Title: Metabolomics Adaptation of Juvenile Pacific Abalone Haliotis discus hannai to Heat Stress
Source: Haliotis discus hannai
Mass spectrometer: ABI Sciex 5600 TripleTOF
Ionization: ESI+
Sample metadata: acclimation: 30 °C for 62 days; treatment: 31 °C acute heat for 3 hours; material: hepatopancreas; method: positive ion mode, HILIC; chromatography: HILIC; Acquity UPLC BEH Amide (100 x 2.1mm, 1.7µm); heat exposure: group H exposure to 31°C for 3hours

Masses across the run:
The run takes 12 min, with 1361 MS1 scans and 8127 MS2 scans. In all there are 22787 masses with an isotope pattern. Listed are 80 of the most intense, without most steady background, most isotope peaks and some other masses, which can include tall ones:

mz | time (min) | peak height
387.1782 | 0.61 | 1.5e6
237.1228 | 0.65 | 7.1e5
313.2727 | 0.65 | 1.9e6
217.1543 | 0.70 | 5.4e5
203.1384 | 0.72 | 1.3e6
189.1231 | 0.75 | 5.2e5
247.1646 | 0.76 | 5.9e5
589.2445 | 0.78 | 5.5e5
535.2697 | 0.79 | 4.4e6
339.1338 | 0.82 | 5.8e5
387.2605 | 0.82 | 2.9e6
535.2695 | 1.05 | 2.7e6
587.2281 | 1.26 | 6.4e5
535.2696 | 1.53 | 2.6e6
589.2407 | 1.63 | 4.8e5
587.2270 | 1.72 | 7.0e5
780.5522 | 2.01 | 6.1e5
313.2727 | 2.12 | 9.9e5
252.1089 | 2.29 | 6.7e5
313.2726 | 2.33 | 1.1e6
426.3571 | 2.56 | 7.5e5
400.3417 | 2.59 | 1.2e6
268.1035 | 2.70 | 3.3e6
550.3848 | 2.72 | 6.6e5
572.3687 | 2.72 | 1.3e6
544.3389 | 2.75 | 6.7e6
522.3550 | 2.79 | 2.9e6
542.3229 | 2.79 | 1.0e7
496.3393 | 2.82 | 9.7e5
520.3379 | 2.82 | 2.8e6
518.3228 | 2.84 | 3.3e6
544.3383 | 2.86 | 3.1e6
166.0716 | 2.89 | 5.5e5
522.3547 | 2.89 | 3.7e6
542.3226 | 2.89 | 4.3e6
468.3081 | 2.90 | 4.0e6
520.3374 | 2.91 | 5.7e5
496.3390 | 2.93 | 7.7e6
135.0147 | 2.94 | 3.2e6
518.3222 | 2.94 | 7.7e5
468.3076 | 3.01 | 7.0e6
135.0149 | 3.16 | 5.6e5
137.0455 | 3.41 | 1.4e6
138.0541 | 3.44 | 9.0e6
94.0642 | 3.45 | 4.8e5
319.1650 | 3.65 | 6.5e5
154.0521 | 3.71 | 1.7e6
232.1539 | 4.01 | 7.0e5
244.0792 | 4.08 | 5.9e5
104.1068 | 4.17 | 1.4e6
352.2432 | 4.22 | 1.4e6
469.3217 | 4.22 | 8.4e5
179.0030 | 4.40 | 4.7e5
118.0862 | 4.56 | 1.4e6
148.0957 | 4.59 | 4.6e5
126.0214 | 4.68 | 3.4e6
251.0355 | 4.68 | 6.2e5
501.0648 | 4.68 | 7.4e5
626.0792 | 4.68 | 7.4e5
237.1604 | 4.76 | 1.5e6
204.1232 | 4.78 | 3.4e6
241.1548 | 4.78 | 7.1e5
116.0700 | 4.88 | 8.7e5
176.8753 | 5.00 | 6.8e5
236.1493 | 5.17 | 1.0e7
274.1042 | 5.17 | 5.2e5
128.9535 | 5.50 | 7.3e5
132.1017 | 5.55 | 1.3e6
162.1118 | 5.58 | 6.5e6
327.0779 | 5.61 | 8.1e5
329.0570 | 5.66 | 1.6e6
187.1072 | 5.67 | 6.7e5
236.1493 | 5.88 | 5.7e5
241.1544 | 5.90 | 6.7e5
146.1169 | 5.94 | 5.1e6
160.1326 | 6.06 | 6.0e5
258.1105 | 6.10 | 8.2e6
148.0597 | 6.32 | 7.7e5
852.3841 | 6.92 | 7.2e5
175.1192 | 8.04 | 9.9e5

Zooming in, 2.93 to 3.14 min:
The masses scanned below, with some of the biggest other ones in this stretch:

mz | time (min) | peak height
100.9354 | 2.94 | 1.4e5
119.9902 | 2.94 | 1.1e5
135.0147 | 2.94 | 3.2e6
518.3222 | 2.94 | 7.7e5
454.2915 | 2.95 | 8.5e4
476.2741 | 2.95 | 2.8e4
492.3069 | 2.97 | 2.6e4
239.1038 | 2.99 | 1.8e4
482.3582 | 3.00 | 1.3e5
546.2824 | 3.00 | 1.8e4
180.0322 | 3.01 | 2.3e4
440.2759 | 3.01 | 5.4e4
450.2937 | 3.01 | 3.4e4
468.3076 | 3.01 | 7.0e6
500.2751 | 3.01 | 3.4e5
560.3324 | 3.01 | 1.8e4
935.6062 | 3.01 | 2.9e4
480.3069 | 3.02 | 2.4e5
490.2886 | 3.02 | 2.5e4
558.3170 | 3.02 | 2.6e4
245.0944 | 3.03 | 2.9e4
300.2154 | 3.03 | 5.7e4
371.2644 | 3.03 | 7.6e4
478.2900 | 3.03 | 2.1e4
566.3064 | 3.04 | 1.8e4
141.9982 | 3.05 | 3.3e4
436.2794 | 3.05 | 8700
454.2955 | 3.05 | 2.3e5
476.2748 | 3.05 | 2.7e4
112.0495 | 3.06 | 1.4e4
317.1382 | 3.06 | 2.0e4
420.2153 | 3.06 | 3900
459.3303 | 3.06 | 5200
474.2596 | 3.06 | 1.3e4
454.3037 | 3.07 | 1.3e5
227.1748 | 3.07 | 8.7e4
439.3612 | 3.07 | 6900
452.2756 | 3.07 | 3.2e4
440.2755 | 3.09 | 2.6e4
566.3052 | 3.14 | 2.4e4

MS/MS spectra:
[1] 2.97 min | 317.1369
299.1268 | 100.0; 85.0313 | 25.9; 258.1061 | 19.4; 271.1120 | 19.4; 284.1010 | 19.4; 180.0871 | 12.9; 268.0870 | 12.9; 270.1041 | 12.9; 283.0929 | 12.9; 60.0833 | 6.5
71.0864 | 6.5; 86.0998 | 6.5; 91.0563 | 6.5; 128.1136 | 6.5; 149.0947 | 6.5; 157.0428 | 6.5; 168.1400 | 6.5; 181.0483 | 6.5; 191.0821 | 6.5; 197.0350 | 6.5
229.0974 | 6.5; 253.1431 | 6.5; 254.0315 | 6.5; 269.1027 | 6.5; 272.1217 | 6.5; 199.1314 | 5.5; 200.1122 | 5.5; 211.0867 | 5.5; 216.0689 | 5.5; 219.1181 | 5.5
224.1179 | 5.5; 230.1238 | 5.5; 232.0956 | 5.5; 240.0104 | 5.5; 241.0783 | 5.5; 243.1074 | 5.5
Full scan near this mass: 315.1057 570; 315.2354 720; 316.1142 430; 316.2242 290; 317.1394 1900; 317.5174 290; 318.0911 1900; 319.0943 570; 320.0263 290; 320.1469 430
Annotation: By mass alone: 71.0864 C5H11+. Tentative formulas, best first: C12H22N4O4P+, score 0.12.

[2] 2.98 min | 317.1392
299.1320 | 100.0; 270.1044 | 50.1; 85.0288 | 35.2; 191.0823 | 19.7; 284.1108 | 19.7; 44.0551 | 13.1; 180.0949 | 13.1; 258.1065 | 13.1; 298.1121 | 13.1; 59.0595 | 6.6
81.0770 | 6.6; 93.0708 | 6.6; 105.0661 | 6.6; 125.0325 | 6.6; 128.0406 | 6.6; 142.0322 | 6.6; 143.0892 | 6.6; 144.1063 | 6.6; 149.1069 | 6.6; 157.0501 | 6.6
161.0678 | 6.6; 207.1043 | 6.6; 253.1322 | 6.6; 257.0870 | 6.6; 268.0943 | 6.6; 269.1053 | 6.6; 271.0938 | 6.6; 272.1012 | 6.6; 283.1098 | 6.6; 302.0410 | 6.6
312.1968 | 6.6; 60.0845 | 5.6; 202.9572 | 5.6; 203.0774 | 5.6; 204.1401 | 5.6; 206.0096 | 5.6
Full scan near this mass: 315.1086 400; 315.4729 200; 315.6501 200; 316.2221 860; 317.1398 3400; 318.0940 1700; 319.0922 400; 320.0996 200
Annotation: Mass differences fit H2O to 299.1320. By mass alone: 93.0708 C7H9+, 59.0595 C2H7N2+. Tentative formulas, best first: C17H22N2O2P+, score 0.82. The first would be C17H21N2O2P as [M+H]+.

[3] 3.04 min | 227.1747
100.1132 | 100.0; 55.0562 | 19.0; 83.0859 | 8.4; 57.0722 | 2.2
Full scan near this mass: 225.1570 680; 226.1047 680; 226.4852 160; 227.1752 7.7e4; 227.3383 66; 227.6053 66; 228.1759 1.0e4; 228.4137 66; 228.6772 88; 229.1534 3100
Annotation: The ion is C12H23N2O2+.
Possible structures for C12H22N2O2 [M+H]+ (probability): 1,8-diazacyclotetradecane-2,7-dione, O=C1CCCCC(=O)NCCCCCCN1 (0.37); none of these (0.63)
Peak assignments: 100.1132 C6H14N+; 83.0859 C6H11+; 55.0562 C4H7+

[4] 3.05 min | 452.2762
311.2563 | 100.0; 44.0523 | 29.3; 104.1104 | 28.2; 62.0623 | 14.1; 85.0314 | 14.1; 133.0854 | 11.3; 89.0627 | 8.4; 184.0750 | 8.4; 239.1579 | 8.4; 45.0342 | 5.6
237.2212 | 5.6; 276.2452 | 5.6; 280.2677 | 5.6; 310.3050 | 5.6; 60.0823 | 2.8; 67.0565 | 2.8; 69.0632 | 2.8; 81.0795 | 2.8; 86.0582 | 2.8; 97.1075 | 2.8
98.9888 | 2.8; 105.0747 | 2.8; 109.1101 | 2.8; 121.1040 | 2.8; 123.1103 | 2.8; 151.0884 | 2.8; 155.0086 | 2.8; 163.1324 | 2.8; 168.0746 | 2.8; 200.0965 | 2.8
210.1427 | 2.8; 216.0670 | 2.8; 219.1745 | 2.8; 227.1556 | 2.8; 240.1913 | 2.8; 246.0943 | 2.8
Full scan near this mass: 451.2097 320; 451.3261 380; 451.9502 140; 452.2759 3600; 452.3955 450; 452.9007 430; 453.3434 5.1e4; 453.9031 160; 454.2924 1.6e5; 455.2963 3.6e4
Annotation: The ion is C21H43NO7P+.

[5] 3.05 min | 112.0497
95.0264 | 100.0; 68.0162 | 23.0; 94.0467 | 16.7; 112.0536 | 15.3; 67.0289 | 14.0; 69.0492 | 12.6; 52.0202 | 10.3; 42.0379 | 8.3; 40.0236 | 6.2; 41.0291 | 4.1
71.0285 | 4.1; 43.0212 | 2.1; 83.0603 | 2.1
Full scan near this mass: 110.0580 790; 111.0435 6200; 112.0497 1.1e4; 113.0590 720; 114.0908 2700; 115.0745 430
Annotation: Mass differences fit CH3NO to 67.0289. By mass alone: 67.0289 C3H3N2+.

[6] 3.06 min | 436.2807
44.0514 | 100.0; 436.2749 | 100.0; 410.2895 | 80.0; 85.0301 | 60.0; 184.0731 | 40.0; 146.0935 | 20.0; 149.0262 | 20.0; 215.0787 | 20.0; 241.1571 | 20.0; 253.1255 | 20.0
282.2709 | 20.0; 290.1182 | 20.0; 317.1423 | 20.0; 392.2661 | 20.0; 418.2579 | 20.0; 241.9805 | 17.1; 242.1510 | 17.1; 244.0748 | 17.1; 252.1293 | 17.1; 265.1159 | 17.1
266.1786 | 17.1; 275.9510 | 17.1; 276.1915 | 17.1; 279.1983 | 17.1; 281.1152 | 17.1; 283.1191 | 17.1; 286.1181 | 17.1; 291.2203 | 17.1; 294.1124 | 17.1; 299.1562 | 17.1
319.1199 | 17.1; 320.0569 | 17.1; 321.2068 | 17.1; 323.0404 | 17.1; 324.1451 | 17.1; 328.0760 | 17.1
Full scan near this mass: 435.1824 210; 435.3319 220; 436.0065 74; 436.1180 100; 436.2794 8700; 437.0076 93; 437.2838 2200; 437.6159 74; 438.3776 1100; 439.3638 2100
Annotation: By mass alone: 85.0301 C4H5O2+, 44.0514 C2H6N+.

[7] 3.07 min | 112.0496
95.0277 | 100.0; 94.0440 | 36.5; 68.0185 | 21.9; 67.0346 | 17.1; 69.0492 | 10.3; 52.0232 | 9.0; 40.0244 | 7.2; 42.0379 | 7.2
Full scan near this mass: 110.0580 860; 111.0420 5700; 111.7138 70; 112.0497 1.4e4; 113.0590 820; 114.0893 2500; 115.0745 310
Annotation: Ion formula probably C4H6N3O+. The call may need more than this one scan. Much of the strong signal is not assigned to this ion.

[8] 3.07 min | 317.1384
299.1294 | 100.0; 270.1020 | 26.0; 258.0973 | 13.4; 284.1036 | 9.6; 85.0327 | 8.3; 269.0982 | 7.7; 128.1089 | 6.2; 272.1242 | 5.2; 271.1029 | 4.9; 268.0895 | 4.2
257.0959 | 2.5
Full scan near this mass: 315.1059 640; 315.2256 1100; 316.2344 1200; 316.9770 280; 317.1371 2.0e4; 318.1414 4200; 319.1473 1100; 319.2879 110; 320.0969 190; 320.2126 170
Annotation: Tentative formulas, best first: C19H17N4O+, score 0.39.

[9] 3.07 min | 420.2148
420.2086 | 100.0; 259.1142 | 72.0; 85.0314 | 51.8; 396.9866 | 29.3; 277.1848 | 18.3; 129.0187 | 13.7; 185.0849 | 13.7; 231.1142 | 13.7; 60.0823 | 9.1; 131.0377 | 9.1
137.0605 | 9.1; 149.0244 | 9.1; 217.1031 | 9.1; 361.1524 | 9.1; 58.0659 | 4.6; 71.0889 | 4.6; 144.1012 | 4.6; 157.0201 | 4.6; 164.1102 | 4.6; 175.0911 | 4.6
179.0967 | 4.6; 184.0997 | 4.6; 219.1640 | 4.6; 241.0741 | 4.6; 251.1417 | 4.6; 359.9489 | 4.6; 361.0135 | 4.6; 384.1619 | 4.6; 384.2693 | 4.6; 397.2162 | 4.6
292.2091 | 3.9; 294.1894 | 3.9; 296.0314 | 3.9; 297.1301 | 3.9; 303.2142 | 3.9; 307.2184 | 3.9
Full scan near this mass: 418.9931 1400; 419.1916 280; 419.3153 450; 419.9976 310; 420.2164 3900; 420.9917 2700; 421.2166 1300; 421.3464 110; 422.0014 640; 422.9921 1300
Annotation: By mass alone: 60.0823 C3H10N+, 58.0659 C3H8N+.

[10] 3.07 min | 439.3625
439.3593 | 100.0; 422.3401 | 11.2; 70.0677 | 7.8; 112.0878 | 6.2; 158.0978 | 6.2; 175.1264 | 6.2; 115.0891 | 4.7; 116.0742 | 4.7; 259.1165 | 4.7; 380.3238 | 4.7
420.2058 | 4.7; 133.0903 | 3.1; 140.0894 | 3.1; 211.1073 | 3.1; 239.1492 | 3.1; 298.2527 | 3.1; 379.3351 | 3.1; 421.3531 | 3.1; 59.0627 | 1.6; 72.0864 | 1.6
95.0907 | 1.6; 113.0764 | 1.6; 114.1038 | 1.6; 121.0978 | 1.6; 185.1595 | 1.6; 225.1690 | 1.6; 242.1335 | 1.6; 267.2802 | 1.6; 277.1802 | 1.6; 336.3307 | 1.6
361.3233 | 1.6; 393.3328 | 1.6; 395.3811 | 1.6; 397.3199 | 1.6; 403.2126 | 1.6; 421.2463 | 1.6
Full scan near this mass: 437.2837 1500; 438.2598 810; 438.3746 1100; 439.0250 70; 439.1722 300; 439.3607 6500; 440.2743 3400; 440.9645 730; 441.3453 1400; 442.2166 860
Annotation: Mass differences fit NH3 to 422.3401, C3H6 to 397.3199, C6H6 to 361.3233. By mass alone: 158.0978 C11H12N+.

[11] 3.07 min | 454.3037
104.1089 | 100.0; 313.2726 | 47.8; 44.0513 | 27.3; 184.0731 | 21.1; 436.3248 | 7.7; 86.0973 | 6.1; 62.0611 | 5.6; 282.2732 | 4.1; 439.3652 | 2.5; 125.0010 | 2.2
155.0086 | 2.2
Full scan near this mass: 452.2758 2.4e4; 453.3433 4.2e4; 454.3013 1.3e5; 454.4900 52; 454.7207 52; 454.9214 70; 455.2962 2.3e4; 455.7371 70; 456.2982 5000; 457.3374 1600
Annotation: By mass alone: 104.1089 C5H14NO+, 86.0973 C5H12N+, 62.0611 C2H8NO+, 44.0513 C2H6N+. Often a marker: 104.1089 (choline); isomers are possible.

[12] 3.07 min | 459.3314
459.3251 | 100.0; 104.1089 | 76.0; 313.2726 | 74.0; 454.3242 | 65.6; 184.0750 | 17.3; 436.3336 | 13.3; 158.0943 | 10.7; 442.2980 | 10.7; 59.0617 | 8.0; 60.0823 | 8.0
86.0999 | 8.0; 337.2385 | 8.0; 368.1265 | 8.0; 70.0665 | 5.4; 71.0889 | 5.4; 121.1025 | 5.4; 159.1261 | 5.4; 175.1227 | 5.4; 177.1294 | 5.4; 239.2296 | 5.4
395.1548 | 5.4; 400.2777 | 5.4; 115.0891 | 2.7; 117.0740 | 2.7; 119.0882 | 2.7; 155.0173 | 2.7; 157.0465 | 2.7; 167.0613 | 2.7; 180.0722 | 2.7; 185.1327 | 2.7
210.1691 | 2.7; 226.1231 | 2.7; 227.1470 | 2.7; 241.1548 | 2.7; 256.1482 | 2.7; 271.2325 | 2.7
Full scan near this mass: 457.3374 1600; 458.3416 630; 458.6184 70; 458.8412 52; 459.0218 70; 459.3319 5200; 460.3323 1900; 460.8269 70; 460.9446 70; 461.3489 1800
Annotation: By mass alone: 121.1025 C9H13+, 104.1089 C5H14NO+, 70.0665 C4H8N+, 60.0823 C3H10N+, 59.0617 C2H7N2+. Often a marker: 104.1089 (choline); isomers are possible.

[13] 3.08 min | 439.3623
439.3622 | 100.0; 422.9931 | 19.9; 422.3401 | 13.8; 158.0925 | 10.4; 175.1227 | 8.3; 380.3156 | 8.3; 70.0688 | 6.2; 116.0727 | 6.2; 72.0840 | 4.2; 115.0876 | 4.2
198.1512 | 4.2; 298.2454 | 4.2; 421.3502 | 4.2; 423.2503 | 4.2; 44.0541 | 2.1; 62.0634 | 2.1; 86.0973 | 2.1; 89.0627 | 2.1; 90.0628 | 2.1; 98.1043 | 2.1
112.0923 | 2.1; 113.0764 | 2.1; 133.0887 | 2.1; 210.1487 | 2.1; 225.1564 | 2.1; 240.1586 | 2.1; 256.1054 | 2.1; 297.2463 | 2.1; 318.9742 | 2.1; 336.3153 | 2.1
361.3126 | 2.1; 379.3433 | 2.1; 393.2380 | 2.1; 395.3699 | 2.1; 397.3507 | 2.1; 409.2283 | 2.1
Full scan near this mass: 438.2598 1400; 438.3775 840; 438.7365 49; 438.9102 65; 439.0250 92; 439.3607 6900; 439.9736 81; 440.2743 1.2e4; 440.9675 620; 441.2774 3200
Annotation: Mass differences fit NH3 to 422.3401, C2H4O2 to 379.3433. By mass alone: 116.0727 C5H10NO2+, 115.0876 C5H11N2O+, 86.0973 C5H12N+.

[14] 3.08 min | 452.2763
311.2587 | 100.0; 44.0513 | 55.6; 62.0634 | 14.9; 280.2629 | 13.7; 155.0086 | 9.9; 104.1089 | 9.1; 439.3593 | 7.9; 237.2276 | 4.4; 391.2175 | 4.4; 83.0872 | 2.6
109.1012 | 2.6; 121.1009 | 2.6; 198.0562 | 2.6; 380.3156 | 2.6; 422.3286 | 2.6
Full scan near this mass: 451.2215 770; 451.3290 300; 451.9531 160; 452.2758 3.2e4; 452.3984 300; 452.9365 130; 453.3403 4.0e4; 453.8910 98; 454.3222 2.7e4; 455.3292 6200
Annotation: Fragments are those of a lysophosphatidylethanolamine. Mass fits LPE 16:1, C21H42NO7P, as [M+H]+.
Peak assignments: 311.2587 C19H35O3+; 44.0513 C2H6N+

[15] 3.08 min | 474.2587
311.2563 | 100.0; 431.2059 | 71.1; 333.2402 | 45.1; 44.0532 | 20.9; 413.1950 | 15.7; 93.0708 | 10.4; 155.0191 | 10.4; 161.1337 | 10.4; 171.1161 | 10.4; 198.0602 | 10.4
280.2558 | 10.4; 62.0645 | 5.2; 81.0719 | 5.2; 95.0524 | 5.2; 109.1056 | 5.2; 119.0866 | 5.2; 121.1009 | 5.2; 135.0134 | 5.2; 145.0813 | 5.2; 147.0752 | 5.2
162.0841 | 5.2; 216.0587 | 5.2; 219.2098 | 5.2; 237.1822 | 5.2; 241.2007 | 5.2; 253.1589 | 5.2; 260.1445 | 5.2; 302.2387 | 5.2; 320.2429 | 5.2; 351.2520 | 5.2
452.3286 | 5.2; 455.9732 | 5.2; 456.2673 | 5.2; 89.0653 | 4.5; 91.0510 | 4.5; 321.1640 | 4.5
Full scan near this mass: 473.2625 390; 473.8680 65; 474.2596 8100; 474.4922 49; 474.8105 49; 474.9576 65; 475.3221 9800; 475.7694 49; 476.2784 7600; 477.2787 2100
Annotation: Elutes with scan 14, and the two masses fit one molecule, C21H42NO7P, as [M+H]+ there and [M+Na]+ here. Going by this scan only: Ion formula probably C23H41NO7P+. This scan alone may not settle the call.

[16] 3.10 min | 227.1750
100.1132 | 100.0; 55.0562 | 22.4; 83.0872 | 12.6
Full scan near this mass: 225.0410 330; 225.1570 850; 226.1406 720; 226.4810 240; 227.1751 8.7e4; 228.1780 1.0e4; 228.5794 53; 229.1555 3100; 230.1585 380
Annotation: The ion is C12H23N2O2+.
Peak assignments: 100.1132 C6H14N+; 83.0872 C6H11+; 55.0562 C4H7+

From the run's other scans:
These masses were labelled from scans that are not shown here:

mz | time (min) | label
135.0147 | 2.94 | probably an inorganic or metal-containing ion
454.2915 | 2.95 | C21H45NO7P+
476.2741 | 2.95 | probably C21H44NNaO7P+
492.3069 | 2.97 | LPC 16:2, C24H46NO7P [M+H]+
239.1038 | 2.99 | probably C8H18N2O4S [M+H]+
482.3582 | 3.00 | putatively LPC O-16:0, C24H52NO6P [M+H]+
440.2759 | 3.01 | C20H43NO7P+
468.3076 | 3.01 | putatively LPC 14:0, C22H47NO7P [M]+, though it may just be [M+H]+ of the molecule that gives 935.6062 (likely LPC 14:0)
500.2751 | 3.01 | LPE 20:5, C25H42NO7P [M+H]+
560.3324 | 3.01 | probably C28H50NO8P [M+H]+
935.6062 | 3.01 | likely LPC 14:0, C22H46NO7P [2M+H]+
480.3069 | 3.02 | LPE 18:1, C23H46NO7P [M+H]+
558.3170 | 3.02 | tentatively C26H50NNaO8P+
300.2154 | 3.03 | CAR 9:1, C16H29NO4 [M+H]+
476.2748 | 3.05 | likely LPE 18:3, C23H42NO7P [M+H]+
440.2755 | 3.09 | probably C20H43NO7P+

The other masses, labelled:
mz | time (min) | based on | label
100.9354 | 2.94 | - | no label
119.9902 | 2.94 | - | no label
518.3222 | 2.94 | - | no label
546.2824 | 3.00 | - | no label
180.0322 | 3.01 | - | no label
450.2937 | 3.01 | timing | probably [M+H-H2O]+ of the molecule that gives 935.6062 (likely LPC 14:0)
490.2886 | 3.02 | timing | probably [M+Na]+ of the molecule that gives 935.6062 (likely LPC 14:0)
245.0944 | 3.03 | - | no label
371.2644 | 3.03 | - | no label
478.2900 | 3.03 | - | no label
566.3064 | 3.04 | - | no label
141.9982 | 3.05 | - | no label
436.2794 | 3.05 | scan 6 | no label
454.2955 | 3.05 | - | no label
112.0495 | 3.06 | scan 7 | tentatively C4H6N3O+ (the spectrum may be mixed)
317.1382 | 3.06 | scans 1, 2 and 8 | no label
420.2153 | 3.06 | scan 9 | no label
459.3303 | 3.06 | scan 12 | no label
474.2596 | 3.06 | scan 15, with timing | tentatively C23H41NO7P+, though it may just be [M+Na]+ of the molecule that gives 452.2756 (LPE 16:1)
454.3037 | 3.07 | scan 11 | no label
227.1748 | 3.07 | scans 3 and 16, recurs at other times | C12H23N2O2+ (perhaps background, or a peak's tail)
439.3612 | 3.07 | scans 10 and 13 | no label
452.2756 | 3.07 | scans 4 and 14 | LPE 16:1, C21H42NO7P [M+H]+
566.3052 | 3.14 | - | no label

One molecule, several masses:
- At 3.01 min, 3 masses probably come from one molecule, likely LPC 14:0 (C22H46NO7P): 935.6062 [2M+H]+, 490.2886 [M+Na]+ and 450.2937 [M+H-H2O]+.